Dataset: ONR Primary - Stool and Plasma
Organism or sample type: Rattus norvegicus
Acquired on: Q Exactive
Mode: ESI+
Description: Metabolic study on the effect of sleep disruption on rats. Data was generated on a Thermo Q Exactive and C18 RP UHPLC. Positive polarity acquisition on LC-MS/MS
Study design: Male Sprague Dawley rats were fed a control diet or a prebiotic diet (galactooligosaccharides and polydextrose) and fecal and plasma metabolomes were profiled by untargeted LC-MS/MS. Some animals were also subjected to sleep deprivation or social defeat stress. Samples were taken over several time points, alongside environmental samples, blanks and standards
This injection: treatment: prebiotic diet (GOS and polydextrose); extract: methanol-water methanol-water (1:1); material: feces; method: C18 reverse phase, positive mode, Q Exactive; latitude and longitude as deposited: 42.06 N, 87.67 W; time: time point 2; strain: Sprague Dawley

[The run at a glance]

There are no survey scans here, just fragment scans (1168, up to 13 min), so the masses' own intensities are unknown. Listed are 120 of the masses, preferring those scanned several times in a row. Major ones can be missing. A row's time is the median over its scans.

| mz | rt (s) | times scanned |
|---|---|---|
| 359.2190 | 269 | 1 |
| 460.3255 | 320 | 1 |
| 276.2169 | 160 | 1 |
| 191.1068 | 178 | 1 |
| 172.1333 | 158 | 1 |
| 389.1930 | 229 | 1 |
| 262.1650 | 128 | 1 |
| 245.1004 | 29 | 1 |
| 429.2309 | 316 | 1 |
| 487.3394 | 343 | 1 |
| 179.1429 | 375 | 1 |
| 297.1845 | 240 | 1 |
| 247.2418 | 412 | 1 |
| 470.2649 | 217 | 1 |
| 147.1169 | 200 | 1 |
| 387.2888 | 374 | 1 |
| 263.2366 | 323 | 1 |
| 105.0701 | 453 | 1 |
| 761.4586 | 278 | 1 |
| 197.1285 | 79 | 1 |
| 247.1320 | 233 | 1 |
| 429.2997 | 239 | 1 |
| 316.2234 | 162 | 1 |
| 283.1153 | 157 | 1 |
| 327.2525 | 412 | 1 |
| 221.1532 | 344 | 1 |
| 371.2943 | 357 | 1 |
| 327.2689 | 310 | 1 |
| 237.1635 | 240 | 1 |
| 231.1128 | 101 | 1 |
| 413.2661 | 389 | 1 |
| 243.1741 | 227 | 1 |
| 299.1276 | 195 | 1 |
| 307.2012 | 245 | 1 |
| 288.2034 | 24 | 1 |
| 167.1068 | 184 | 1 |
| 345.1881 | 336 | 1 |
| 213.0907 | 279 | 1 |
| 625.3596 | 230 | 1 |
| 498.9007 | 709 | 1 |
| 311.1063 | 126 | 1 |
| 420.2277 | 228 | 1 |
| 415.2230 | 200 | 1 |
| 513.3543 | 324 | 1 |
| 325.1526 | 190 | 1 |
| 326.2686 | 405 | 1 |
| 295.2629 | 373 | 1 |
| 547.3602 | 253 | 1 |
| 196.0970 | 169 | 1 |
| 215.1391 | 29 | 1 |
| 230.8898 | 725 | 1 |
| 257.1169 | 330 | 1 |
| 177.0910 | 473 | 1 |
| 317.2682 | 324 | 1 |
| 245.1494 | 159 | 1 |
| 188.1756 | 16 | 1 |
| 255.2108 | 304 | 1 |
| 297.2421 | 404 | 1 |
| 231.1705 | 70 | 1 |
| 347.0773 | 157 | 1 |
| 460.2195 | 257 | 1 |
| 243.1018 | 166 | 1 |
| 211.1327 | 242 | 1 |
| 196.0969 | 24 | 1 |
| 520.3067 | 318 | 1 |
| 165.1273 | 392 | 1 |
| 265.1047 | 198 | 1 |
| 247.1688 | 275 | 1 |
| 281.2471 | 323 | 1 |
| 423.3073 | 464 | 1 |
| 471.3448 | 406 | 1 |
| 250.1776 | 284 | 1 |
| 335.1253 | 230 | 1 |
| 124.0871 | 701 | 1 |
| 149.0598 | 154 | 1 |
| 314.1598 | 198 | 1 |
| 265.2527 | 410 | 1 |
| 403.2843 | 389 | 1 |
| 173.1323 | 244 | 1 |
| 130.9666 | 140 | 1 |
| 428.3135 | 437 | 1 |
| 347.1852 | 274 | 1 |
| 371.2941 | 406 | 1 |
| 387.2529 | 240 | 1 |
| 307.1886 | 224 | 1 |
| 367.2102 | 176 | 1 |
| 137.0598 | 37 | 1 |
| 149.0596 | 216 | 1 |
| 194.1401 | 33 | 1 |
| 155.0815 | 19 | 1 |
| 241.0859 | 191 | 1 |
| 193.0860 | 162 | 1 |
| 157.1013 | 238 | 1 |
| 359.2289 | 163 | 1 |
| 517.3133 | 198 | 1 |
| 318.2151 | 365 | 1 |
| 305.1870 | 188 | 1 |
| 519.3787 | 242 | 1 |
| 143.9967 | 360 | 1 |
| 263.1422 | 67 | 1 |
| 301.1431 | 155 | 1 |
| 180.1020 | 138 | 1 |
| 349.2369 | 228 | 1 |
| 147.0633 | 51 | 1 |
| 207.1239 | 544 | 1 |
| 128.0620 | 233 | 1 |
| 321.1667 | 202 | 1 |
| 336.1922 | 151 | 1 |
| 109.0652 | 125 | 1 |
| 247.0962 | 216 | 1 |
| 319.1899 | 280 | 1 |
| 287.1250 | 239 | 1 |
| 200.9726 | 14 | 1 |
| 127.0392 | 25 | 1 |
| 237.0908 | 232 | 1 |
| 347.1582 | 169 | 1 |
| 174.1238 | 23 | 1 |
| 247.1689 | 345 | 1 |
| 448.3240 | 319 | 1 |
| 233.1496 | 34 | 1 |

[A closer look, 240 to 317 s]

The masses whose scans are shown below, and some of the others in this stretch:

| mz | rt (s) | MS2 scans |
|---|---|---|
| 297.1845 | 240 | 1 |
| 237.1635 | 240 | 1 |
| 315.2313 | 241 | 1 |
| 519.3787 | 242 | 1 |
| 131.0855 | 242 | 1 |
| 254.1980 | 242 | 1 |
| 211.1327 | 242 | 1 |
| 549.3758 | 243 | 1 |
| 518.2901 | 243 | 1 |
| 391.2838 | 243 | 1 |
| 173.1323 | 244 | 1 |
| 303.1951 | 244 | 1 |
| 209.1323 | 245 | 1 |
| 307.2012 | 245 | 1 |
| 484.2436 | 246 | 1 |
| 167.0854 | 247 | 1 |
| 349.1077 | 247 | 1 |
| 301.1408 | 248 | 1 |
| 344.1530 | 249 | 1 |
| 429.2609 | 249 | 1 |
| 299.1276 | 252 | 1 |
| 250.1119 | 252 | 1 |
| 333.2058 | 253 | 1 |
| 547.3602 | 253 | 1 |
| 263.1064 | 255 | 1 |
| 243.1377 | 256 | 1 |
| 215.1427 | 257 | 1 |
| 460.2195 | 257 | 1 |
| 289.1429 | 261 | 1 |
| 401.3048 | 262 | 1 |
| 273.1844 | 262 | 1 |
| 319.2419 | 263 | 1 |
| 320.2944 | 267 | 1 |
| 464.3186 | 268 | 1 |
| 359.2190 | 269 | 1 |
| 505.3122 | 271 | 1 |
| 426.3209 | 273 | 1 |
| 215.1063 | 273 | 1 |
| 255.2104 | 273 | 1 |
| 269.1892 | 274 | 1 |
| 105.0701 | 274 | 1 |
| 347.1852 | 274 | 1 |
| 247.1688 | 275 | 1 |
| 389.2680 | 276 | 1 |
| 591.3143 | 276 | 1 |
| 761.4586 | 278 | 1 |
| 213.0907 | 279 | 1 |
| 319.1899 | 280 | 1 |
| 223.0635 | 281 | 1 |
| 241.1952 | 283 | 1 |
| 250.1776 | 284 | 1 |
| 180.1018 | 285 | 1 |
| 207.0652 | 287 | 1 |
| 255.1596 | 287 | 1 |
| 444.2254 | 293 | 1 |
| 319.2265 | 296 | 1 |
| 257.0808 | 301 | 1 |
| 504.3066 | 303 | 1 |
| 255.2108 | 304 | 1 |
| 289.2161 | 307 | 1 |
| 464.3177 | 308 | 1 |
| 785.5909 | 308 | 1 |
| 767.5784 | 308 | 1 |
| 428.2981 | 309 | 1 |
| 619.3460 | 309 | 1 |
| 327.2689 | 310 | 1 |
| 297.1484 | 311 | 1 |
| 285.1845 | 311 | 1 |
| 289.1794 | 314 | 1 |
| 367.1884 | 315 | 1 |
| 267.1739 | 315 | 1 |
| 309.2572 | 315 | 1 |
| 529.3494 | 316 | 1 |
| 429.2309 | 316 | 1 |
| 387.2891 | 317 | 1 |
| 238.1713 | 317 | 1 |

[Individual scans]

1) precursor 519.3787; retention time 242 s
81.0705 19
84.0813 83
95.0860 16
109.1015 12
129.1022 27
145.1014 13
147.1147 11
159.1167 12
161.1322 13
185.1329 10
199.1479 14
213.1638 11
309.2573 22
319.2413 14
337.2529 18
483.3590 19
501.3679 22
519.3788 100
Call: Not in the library, but it fragments like Lys-HDCA (CC(CCC(=O)NC(CCCCN)C(=O)O)C1CCC2C3CC(O)C4CC(O)CCC4(C)C3CCC12C) offset by -2.0157 = -H2. Formula C30H50N2O5, [M+H]+. The formula is firmer than the structure.
Annotated peaks:
  81.0705 C6H9+
  84.0813 C5H10N+
  95.0860 C7H11+
  109.1015 C8H13+
  129.1022 C6H13N2O+
  145.1014 C11H13+
  159.1167 C12H15+
  161.1322 C12H17+
  185.1329 C14H17+
  199.1479 C15H19+
  213.1638 C16H21+
  483.3590 C30H47N2O3+ (loss of 2 H2O)
  501.3679 C30H49N2O4+ (loss of H2O)
  519.3788 C30H51N2O5+ (precursor)

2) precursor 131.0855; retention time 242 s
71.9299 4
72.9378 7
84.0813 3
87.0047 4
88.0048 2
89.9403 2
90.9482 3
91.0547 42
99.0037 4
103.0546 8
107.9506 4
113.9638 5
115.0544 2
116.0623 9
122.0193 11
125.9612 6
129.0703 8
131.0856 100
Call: Composition C10H11+; not identified further.
Annotated peaks:
  91.0547 C7H7+ (loss of C3H4)
  103.0546 C8H7+ (loss of C2H4)
  115.0544 C9H7+ (loss of CH4)
  116.0623 C9H8+•
  131.0856 C10H11+ (precursor)

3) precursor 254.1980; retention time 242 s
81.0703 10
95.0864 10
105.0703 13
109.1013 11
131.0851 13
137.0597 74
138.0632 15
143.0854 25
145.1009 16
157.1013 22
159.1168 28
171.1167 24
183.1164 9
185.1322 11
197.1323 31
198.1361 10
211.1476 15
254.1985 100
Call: Best ion formula, uncertain: C19H25+. What was isolated is the M+1 isotope of that ion.

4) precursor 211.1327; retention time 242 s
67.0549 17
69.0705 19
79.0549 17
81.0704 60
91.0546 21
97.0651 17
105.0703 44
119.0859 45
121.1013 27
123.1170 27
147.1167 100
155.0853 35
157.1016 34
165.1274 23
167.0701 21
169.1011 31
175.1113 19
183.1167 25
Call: Composition C12H19O3+; not identified further.
Annotated peaks:
  67.0549 C5H7+
  69.0705 C5H9+
  79.0549 C6H7+
  81.0704 C6H9+
  91.0546 C7H7+
  97.0651 C6H9O+
  105.0703 C8H9+
  119.0859 C9H11+ (loss of C3H8O3)
  121.1013 C9H13+ (loss of C3H6O3)
  123.1170 C9H15+ (loss of C3H4O3)
  147.1167 C11H15+ (loss of CH2O2 + H2O)
  157.1016 C12H13+ (loss of 3 H2O)
  165.1274 C11H17O+ (loss of CH2O2)
  167.0701 C9H11O3+ (loss of C3H8)
  175.1113 C12H15O+ (loss of 2 H2O)

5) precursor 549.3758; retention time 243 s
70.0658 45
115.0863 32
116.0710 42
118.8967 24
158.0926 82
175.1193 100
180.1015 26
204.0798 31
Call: Low-mass fragments fit 158.0926 C6H12N3O2+, 116.0710 C5H10NO2+, 115.0863 C5H11N2O+, 70.0658 C4H8N+. Often a marker: 70.0658 (proline immonium); isomers are possible.

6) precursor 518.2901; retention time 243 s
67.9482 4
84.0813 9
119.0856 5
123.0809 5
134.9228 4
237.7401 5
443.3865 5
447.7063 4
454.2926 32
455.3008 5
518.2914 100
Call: Best ion formula, uncertain: C27H45NNaO5S+.
Possible structures for C27H45NO5S [M+Na]+ (probability):
  CC(CCC(=O)NCCS(C)=O)C1CCC2C3C(=O)CC4CC(O)CCC4(C)C3CC(O)C12C, p=0.10
  not listed, p=0.90
Annotated peaks:
  84.0813 C5H10N+
  119.0856 C9H11+
  123.0809 C8H11O+
  454.2926 C26H41NNaO4+ (loss of CH4OS)
  455.3008 C26H42NNaO4+•
  518.2914 C27H45NNaO5S+ (precursor)

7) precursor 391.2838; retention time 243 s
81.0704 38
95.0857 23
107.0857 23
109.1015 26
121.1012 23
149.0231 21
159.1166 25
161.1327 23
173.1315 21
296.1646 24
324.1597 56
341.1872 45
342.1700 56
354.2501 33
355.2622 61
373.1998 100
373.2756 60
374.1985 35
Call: Composition C24H39O4+; not identified further.

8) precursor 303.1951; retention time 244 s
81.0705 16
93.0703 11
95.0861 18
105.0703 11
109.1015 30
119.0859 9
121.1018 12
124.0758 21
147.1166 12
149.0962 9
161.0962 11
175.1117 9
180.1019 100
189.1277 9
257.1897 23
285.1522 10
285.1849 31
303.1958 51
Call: Composition C19H27O3+; not identified further. A better scan would help confirm this.
Annotated peaks:
  81.0705 C6H9+
  93.0703 C7H9+
  95.0861 C7H11+
  105.0703 C8H9+
  109.1015 C8H13+
  119.0859 C9H11+
  121.1018 C9H13+
  147.1166 C11H15+
  149.0962 C10H13O+
  161.0962 C11H13O+
  175.1117 C12H15O+
  189.1277 C13H17O+
  257.1897 C18H25O+ (loss of CH2O2)
  285.1849 C19H25O2+ (loss of H2O)
  303.1958 C19H27O3+ (precursor)

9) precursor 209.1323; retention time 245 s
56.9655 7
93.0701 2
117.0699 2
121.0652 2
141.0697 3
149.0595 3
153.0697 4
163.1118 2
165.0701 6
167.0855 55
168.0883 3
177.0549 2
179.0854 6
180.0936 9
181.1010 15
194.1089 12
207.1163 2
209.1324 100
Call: Composition C16H17+; not identified further.
Annotated peaks:
  141.0697 C11H9+ (loss of C5H8)
  153.0697 C12H9+ (loss of C4H8)
  165.0701 C13H9+ (loss of C3H8)
  167.0855 C13H11+ (loss of C3H6)
  179.0854 C14H11+ (loss of C2H6)
  180.0936 C14H12+•
  181.1010 C14H13+ (loss of C2H4)
  194.1089 C15H14+•
  209.1324 C16H17+ (precursor)

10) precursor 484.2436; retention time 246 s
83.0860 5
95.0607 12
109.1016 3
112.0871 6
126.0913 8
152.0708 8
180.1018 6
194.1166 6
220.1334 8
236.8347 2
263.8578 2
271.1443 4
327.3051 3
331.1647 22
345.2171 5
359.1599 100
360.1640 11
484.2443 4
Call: Composition C26H34N3O6+; not identified further. Class: Tetrapyrroles and derivatives.
Annotated peaks:
  83.0860 C6H11+
  95.0607 C5H7N2+
  112.0871 C5H10N3+
  126.0913 C7H12NO+
  152.0708 C8H10NO2+
  180.1018 C10H14NO2+
  220.1334 C13H18NO2+
  271.1443 C16H19N2O2+
  331.1647 C18H23N2O4+
  345.2171 C20H29N2O3+
  359.1599 C19H23N2O5+
  484.2443 C26H34N3O6+ (precursor)

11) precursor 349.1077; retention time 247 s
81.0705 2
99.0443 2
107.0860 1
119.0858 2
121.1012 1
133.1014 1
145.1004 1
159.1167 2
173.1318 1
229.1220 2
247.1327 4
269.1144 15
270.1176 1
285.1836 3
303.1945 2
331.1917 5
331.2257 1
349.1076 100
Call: C16H22NaO5S+; most likely C16H22O5S as [M+Na]+. No structure assigned.
Annotated peaks:
  81.0705 C6H9+
  99.0443 C5H7O2+
  107.0860 C8H11+
  119.0858 C9H11+
  121.1012 C9H13+
  133.1014 C10H13+
  145.1004 C11H13+
  159.1167 C12H15+
  173.1318 C13H17+
  229.1220 C15H17O2+
  247.1327 C15H19O3+
  269.1144 C15H18NaO3+ (loss of CH4O2S)
  349.1076 C16H22NaO5S+ (precursor)

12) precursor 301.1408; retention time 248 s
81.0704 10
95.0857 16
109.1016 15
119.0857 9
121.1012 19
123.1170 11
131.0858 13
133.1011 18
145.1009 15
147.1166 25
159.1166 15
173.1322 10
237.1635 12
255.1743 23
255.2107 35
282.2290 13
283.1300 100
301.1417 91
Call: C16H22NaO4+; most likely C16H22O4 as [M+Na]+. No structure assigned.
Possible structures for C16H22O4 [M+Na]+ (probability):
  3,4-dibutylphthalic acid, CCCCc1ccc(C(=O)O)c(C(=O)O)c1CCCC, p=0.06
  3,7-dihydroxy-3-octyl-2-benzofuran-1-one, CCCCCCCCC1(O)OC(=O)c2c(O)cccc21, p=0.06
  2-hydroxy-6-(8-oxononyl)benzoic acid, CC(=O)CCCCCCCc1cccc(O)c1C(=O)O, p=0.03
  not listed, p=0.85
Annotated peaks:
  81.0704 C6H9+
  95.0857 C7H11+
  109.1016 C8H13+
  119.0857 C9H11+
  121.1012 C9H13+
  123.1170 C9H15+
  131.0858 C10H11+
  133.1011 C10H13+
  145.1009 C11H13+
  147.1166 C11H15+
  159.1166 C12H15+
  173.1322 C13H17+
  283.1300 C16H20NaO3+ (loss of H2O)
  301.1417 C16H22NaO4+ (precursor)

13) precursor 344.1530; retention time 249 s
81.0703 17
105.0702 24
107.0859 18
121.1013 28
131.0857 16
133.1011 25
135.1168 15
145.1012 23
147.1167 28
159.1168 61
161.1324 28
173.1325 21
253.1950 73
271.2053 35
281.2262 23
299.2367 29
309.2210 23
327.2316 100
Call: Elutes with scan 11, and together they fit one molecule, C16H22O5S, as [M+Na]+ there and [M+NH4]+ here. That would make the ion C16H26NO5S+.
Annotated peaks:
  81.0703 C6H9+
  105.0702 C8H9+
  107.0859 C8H11+
  121.1013 C9H13+
  131.0857 C10H11+
  133.1011 C10H13+
  135.1168 C10H15+
  145.1012 C11H13+
  147.1167 C11H15+
  159.1168 C12H15+
  161.1324 C12H17+
  173.1325 C13H17+

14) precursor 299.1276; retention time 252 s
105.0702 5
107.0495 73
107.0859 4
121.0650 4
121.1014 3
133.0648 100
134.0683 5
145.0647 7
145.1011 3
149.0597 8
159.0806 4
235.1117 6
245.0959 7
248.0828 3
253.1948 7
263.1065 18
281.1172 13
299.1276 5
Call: Enterolactone, C18H18O4, [M+H]+, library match (level 2). SMILES c1cc(O)cc(CC2COC(=O)C2Cc2cccc(O)c2)c1. Compound class: Furanoid lignans.
Annotated peaks:
  105.0702 C8H9+
  107.0495 C7H7O+
  121.0650 C8H9O+
  133.0648 C9H9O+
  145.0647 C10H9O+
  149.0597 C9H9O2+
  159.0806 C11H11O+
  235.1117 C17H15O+ (loss of CH2O2 + H2O)
  245.0959 C18H13O+ (loss of 3 H2O)
  263.1065 C18H15O2+ (loss of 2 H2O)
  281.1172 C18H17O3+ (loss of H2O)
  299.1276 C18H19O4+ (precursor)

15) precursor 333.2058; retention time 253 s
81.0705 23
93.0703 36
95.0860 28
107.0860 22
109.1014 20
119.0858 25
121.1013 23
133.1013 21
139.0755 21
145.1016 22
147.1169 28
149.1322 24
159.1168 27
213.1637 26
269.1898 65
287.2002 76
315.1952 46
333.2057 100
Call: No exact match. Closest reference: a known compound, C=C1CCC2C(C)(C(=O)O)CCCC2(C)C1CCC(=CCO)CO ([M+H-H2O]+ 319.2268), shifted by +13.9793 (+O -H2). That gives C20H29O4+. The formula is firmer than the structure.
Annotated peaks:
  81.0705 C6H9+
  93.0703 C7H9+
  95.0860 C7H11+
  107.0860 C8H11+
  109.1014 C8H13+
  119.0858 C9H11+
  121.1013 C9H13+
  133.1013 C10H13+
  145.1016 C11H13+
  147.1169 C11H15+
  149.1322 C11H17+
  159.1168 C12H15+
  213.1637 C16H21+
  269.1898 C19H25O+ (loss of CH2O2 + H2O)
  287.2002 C19H27O2+ (loss of CH2O2)
  315.1952 C20H27O3+ (loss of H2O)
  333.2057 C20H29O4+ (precursor)

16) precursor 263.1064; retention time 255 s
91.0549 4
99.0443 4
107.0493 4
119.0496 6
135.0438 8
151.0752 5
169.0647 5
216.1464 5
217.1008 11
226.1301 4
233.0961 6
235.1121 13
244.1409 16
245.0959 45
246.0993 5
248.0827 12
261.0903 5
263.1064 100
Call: Appears at about the same time as scan 14, and the two masses fit one molecule, C18H18O4, as [M+H]+ there and [M+H-2H2O]+ here. That would make the ion C18H15O2+.
Possible structures for C18H14O2 [M+H]+ (probability):
  5,6-dihydrobenzo[a]anthracene-3,9-diol, Oc1ccc2c(c1)CCc1cc3cc(O)ccc3cc1-2, p=0.11
  not listed, p=0.89
Annotated peaks:
  91.0549 C7H7+
  99.0443 C5H7O2+
  107.0493 C7H7O+
  119.0496 C8H7O+
  135.0438 C8H7O2+
  169.0647 C12H9O+ (loss of C6H6O)
  217.1008 C17H13+ (loss of CH2O2)
  233.0961 C17H13O+ (loss of CH2O)
  235.1121 C17H15O+ (loss of CO)
  245.0959 C18H13O+ (loss of H2O)
  248.0827 C17H12O2+•
  263.1064 C18H15O2+ (precursor)

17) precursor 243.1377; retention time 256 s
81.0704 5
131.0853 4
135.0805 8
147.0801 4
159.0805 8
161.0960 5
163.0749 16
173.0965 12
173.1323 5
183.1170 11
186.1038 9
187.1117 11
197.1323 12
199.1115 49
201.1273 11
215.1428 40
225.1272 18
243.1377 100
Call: Composition C16H19O2+; not identified further.
Annotated peaks:
  81.0704 C6H9+
  131.0853 C10H11+
  135.0805 C9H11O+
  147.0801 C10H11O+ (loss of C6H8O)
  159.0805 C11H11O+ (loss of C5H8O)
  161.0960 C11H13O+ (loss of C5H6O)
  163.0749 C10H11O2+ (loss of C6H8)
  173.0965 C12H13O+ (loss of C4H6O)
  173.1323 C13H17+ (loss of C3H2O2)
  183.1170 C14H15+ (loss of C2H4O2)
  186.1038 C13H14O+•
  187.1117 C13H15O+ (loss of C3H4O)
  197.1323 C15H17+ (loss of CH2O2)
  199.1115 C14H15O+ (loss of C2H4O)
  201.1273 C14H17O+ (loss of C2H2O)
  215.1428 C15H19O+ (loss of CO)
  225.1272 C16H17O+ (loss of H2O)
  243.1377 C16H19O2+ (precursor)

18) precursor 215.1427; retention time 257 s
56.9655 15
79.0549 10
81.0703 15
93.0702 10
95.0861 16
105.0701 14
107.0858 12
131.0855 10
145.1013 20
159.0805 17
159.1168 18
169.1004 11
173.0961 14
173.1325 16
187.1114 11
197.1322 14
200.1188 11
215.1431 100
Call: Composition C15H19O+; not identified further.
Annotated peaks:
  79.0549 C6H7+
  81.0703 C6H9+
  93.0702 C7H9+
  95.0861 C7H11+
  105.0701 C8H9+
  107.0858 C8H11+
  131.0855 C10H11+ (loss of C5H8O)
  145.1013 C11H13+ (loss of C4H6O)
  159.0805 C11H11O+ (loss of C4H8)
  159.1168 C12H15+ (loss of C3H4O)
  173.0961 C12H13O+ (loss of C3H6)
  173.1325 C13H17+ (loss of C2H2O)
  187.1114 C13H15O+ (loss of C2H4)
  197.1322 C15H17+ (loss of H2O)
  215.1431 C15H19O+ (precursor)

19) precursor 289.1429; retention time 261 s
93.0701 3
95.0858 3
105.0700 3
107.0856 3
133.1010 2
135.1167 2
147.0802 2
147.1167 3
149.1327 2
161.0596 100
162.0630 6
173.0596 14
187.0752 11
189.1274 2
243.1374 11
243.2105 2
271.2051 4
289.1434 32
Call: C17H21O4+; most likely C17H20O4 as [M+H]+. No structure assigned. Class: Prenol lipids.
Possible structures for C17H20O4 [M+H]+ (probability):
  CC1(C(=O)O)CCCC2(C)c3ccc(O)cc3C(=O)CC12, p=0.44
  not listed, p=0.56
Annotated peaks:
  161.0596 C10H9O2+
  173.0596 C11H9O2+
  187.0752 C12H11O2+
  243.1374 C16H19O2+ (loss of CH2O2)
  289.1434 C17H21O4+ (precursor)

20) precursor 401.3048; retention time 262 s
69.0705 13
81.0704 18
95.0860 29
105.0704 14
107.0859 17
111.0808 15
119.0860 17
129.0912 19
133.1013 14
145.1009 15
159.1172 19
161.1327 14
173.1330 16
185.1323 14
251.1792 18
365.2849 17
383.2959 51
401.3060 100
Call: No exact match. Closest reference: Deoxycholic acid, CC(CCC(=O)O)C1CCC2C3CCC4CC(O)CCC4(C)C3CC(O)C12C ([M+H-H2O]+ 375.2894), shifted by +26.0157 (+C2H2). Ion formula C26H41O3+. The scaffold is a hypothesis.
Annotated peaks:
  69.0705 C5H9+
  81.0704 C6H9+
  95.0860 C7H11+
  105.0704 C8H9+
  107.0859 C8H11+
  111.0808 C7H11O+
  119.0860 C9H11+
  133.1013 C10H13+
  145.1009 C11H13+
  159.1172 C12H15+
  161.1327 C12H17+
  173.1330 C13H17+
  185.1323 C14H17+
  365.2849 C26H37O+ (loss of 2 H2O)
  383.2959 C26H39O2+ (loss of H2O)
  401.3060 C26H41O3+ (precursor)

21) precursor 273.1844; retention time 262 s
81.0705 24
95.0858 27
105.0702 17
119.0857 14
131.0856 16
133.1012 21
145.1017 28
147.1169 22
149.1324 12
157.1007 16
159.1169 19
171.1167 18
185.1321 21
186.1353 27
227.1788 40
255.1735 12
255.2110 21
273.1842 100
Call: Composition C18H25O2+; not identified further.
Annotated peaks:
  81.0705 C6H9+
  95.0858 C7H11+
  105.0702 C8H9+
  119.0857 C9H11+
  131.0856 C10H11+
  133.1012 C10H13+
  145.1017 C11H13+
  147.1169 C11H15+
  149.1324 C11H17+
  157.1007 C12H13+
  159.1169 C12H15+
  171.1167 C13H15+
  185.1321 C14H17+ (loss of C4H8O2)
  227.1788 C17H23+ (loss of CH2O2)
  273.1842 C18H25O2+ (precursor)

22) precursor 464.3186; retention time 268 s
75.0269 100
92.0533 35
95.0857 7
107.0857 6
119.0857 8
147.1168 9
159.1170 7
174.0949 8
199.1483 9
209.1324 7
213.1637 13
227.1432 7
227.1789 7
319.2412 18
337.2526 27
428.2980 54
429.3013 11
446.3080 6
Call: [M+H-H2O]+ of C27H47NO4S; best candidate, uncertain: CSCCNC(=O)CCC(C)C1CCC2C3C(O)CC4CC(O)CCC4(C)C3CC(O)C12C. Class: Steroids and steroid derivatives.
Possible structures for C27H47NO4S [M+H-H2O]+ (probability):
  CSCCNC(=O)CCC(C)C1CCC2C3C(O)CC4CC(O)CCC4(C)C3CC(O)C12C, p=0.57
  CSCCNC(=O)CCC(C)C1CCC2C3C(O)C(O)C4CC(O)CCC4(C)C3CCC12C, p=0.09
  not listed, p=0.34
Annotated peaks:
  75.0269 C3H7S+
  92.0533 C3H10NS+
  95.0857 C7H11+
  107.0857 C8H11+
  119.0857 C9H11+
  147.1168 C11H15+
  159.1170 C12H15+
  174.0949 C8H16NOS+
  199.1483 C15H19+
  209.1324 C16H17+
  213.1637 C16H21+
  227.1432 C16H19O+
  227.1789 C17H23+
  337.2526 C24H33O+
  428.2980 C27H42NOS+ (loss of 2 H2O)
  446.3080 C27H44NO2S+ (loss of H2O)

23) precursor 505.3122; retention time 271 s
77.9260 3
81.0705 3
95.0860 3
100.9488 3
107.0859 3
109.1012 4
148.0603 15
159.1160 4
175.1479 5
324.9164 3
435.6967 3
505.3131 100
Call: Best ion formula, uncertain: C27H46NaO7+. Another ion of the same compound would help confirm this.

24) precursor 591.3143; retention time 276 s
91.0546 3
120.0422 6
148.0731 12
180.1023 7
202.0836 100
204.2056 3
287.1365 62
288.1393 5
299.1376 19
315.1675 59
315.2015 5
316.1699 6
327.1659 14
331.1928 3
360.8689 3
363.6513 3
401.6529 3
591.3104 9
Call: Composition C30H48NaO10+; not identified further. A better scan would help confirm this.

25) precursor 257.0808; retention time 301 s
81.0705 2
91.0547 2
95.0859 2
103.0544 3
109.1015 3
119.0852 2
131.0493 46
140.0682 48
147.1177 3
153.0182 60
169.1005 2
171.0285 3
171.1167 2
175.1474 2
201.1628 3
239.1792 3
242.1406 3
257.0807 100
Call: C15H13O4+; most likely C15H12O4 as [M+H]+. No structure assigned.
Possible structures for C15H12O4 [M+H]+ (probability):
  O=C1CC(=C2C=CCC=C2)Oc2cc(O)cc(O)c21 (in silico), p=0.10
  Pinocembrin chalcone, O=C(C=Cc1ccccc1)c1c(O)cc(O)cc1O, p=0.07
  not listed, p=0.83
Annotated peaks:
  91.0547 C7H7+
  103.0544 C8H7+
  131.0493 C9H7O+
  153.0182 C7H5O4+
  257.0807 C15H13O4+ (precursor)

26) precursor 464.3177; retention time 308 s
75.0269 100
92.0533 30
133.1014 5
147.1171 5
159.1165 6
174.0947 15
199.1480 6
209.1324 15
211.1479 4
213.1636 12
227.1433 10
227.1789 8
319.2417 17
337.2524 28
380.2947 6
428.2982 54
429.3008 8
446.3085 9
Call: [M+H-H2O]+ of C27H47NO4S; best candidate, uncertain: CSCCNC(=O)CCC(C)C1CCC2C3C(O)CC4CC(O)CCC4(C)C3CC(O)C12C. Class: Steroids and steroid derivatives.
Possible structures for C27H47NO4S [M+H-H2O]+ (probability):
  CSCCNC(=O)CCC(C)C1CCC2C3C(O)CC4CC(O)CCC4(C)C3CC(O)C12C, p=0.57
  CSCCNC(=O)CCC(C)C1CCC2C3C(O)C(O)C4CC(O)CCC4(C)C3CCC12C, p=0.09
  not listed, p=0.34
Annotated peaks:
  75.0269 C3H7S+
  92.0533 C3H10NS+
  133.1014 C10H13+
  147.1171 C11H15+
  159.1165 C12H15+
  174.0947 C8H16NOS+
  199.1480 C15H19+
  209.1324 C16H17+
  211.1479 C16H19+
  213.1636 C16H21+
  227.1433 C16H19O+
  227.1789 C17H23+
  319.2417 C24H31+
  337.2524 C24H33O+
  380.2947 C26H38NO+
  428.2982 C27H42NOS+ (loss of 2 H2O)
  446.3085 C27H44NO2S+ (loss of H2O)

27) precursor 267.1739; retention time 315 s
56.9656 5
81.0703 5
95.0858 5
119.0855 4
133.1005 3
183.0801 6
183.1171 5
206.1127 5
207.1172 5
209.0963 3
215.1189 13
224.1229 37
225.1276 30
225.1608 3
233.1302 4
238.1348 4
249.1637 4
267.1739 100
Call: Best ion formula, uncertain: C19H23O+. This spectrum alone may not be enough to confirm it.
Annotated peaks:
  81.0703 C6H9+
  95.0858 C7H11+
  119.0855 C9H11+
  133.1005 C10H13+
  183.0801 C13H11O+ (loss of C6H12)
  183.1171 C14H15+ (loss of C5H8O)
  207.1172 C16H15+ (loss of C3H8O)
  209.0963 C15H13O+ (loss of C4H10)
  225.1276 C16H17O+ (loss of C3H6)
  238.1348 C17H18O+•
  249.1637 C19H21+ (loss of H2O)
  267.1739 C19H23O+ (precursor)

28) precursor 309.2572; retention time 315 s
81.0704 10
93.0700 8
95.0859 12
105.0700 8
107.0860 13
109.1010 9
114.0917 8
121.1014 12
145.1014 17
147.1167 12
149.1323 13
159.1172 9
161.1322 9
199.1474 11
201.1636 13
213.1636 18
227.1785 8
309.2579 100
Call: Best ion formula, uncertain: C23H33+.
Annotated peaks:
  81.0704 C6H9+
  93.0700 C7H9+
  95.0859 C7H11+
  105.0700 C8H9+
  107.0860 C8H11+
  109.1010 C8H13+
  121.1014 C9H13+
  145.1014 C11H13+
  147.1167 C11H15+
  149.1323 C11H17+
  159.1172 C12H15+
  161.1322 C12H17+
  201.1636 C15H21+
  213.1636 C16H21+ (loss of C7H12)
  309.2579 C23H33+ (precursor)

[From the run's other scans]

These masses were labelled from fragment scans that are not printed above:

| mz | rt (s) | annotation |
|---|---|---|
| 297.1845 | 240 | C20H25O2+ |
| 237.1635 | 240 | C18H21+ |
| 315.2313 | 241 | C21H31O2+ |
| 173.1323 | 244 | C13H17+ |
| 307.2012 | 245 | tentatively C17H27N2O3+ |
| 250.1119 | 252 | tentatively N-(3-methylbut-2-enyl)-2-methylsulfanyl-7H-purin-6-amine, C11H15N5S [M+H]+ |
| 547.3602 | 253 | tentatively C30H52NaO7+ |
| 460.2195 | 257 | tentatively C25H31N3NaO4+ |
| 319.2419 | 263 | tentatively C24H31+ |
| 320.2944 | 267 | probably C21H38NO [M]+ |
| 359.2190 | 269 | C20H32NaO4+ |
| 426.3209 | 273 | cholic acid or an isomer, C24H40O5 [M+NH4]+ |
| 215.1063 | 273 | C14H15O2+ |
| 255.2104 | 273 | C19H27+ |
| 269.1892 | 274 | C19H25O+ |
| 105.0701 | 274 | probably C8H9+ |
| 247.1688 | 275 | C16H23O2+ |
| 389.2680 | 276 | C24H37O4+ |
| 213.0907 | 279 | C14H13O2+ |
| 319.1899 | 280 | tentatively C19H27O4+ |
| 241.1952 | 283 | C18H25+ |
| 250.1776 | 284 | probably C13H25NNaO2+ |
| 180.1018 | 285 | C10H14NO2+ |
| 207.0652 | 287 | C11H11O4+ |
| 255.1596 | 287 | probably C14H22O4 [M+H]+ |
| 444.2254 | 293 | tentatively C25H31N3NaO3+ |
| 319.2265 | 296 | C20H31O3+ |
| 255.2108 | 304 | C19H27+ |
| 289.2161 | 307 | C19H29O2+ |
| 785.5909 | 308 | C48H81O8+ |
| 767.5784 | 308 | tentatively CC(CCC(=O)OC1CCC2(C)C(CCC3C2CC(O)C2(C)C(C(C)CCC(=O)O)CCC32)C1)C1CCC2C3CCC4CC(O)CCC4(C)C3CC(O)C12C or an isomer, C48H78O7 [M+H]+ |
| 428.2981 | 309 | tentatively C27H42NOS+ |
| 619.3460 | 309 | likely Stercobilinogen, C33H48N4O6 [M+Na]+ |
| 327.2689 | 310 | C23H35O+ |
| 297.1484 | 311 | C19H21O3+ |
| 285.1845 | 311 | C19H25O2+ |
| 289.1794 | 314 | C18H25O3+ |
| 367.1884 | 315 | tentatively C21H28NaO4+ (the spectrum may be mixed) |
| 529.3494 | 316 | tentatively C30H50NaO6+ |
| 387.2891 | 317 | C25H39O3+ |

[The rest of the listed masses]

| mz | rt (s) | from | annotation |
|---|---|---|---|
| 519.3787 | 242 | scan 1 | probably C30H50N2O5 [M+H]+ |
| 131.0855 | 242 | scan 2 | C10H11+ |
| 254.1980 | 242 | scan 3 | perhaps an isotope peak of C19H25+ |
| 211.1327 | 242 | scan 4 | C12H19O3+ |
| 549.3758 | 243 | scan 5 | no label |
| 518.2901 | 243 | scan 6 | tentatively C27H45NNaO5S+ |
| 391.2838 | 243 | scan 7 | probably C24H39O4+ |
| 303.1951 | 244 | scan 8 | probably C19H27O3+ |
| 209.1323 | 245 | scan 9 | C16H17+ |
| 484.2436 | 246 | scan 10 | C26H34N3O6+ |
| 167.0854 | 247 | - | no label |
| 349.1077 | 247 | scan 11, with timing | probably [M+Na]+ of the molecule that gives 344.1530 (C16H22O5S) |
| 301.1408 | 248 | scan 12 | probably C16H22O4 [M+Na]+ |
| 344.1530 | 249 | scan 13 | probably C16H22O5S [M+NH4]+ |
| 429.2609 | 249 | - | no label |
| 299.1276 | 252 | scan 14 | putatively Enterolactone, C18H18O4 [M+H]+ |
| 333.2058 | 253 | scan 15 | C20H29O4+ |
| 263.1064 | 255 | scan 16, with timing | probably [M+H-2H2O]+ of the molecule that gives 299.1276 (putatively Enterolactone) |
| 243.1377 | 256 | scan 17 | C16H19O2+ |
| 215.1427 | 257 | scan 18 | C15H19O+ |
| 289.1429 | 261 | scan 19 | probably C17H20O4 [M+H]+ |
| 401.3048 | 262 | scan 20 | C26H41O3+ |
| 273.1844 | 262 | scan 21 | C18H25O2+ |
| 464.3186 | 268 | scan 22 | tentatively CSCCNC(=O)CCC(C)C1CCC2C3C(O)CC4CC(O)CCC4(C)C3CC(O)C12C, C27H47NO4S [M+H-H2O]+ |
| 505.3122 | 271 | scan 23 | tentatively C27H46NaO7+ |
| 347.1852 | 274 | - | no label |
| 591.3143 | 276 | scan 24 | probably C30H48NaO10+ |
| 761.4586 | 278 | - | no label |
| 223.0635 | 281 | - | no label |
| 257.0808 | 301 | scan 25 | probably C15H12O4 [M+H]+ |
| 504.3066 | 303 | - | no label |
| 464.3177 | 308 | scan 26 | tentatively CSCCNC(=O)CCC(C)C1CCC2C3C(O)CC4CC(O)CCC4(C)C3CC(O)C12C, C27H47NO4S [M+H-H2O]+ |
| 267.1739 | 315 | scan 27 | tentatively C19H23O+ |
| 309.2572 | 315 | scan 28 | tentatively C23H33+ |
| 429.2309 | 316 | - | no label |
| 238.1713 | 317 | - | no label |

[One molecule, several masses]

- At 249 s, 2 masses probably come from one molecule, C16H22O5S: 344.1530 [M+NH4]+ and 349.1077 [M+Na]+.
- At 252 s, 2 masses probably come from one molecule, putatively Enterolactone (C18H18O4): 299.1276 [M+H]+ and 263.1064 [M+H-2H2O]+.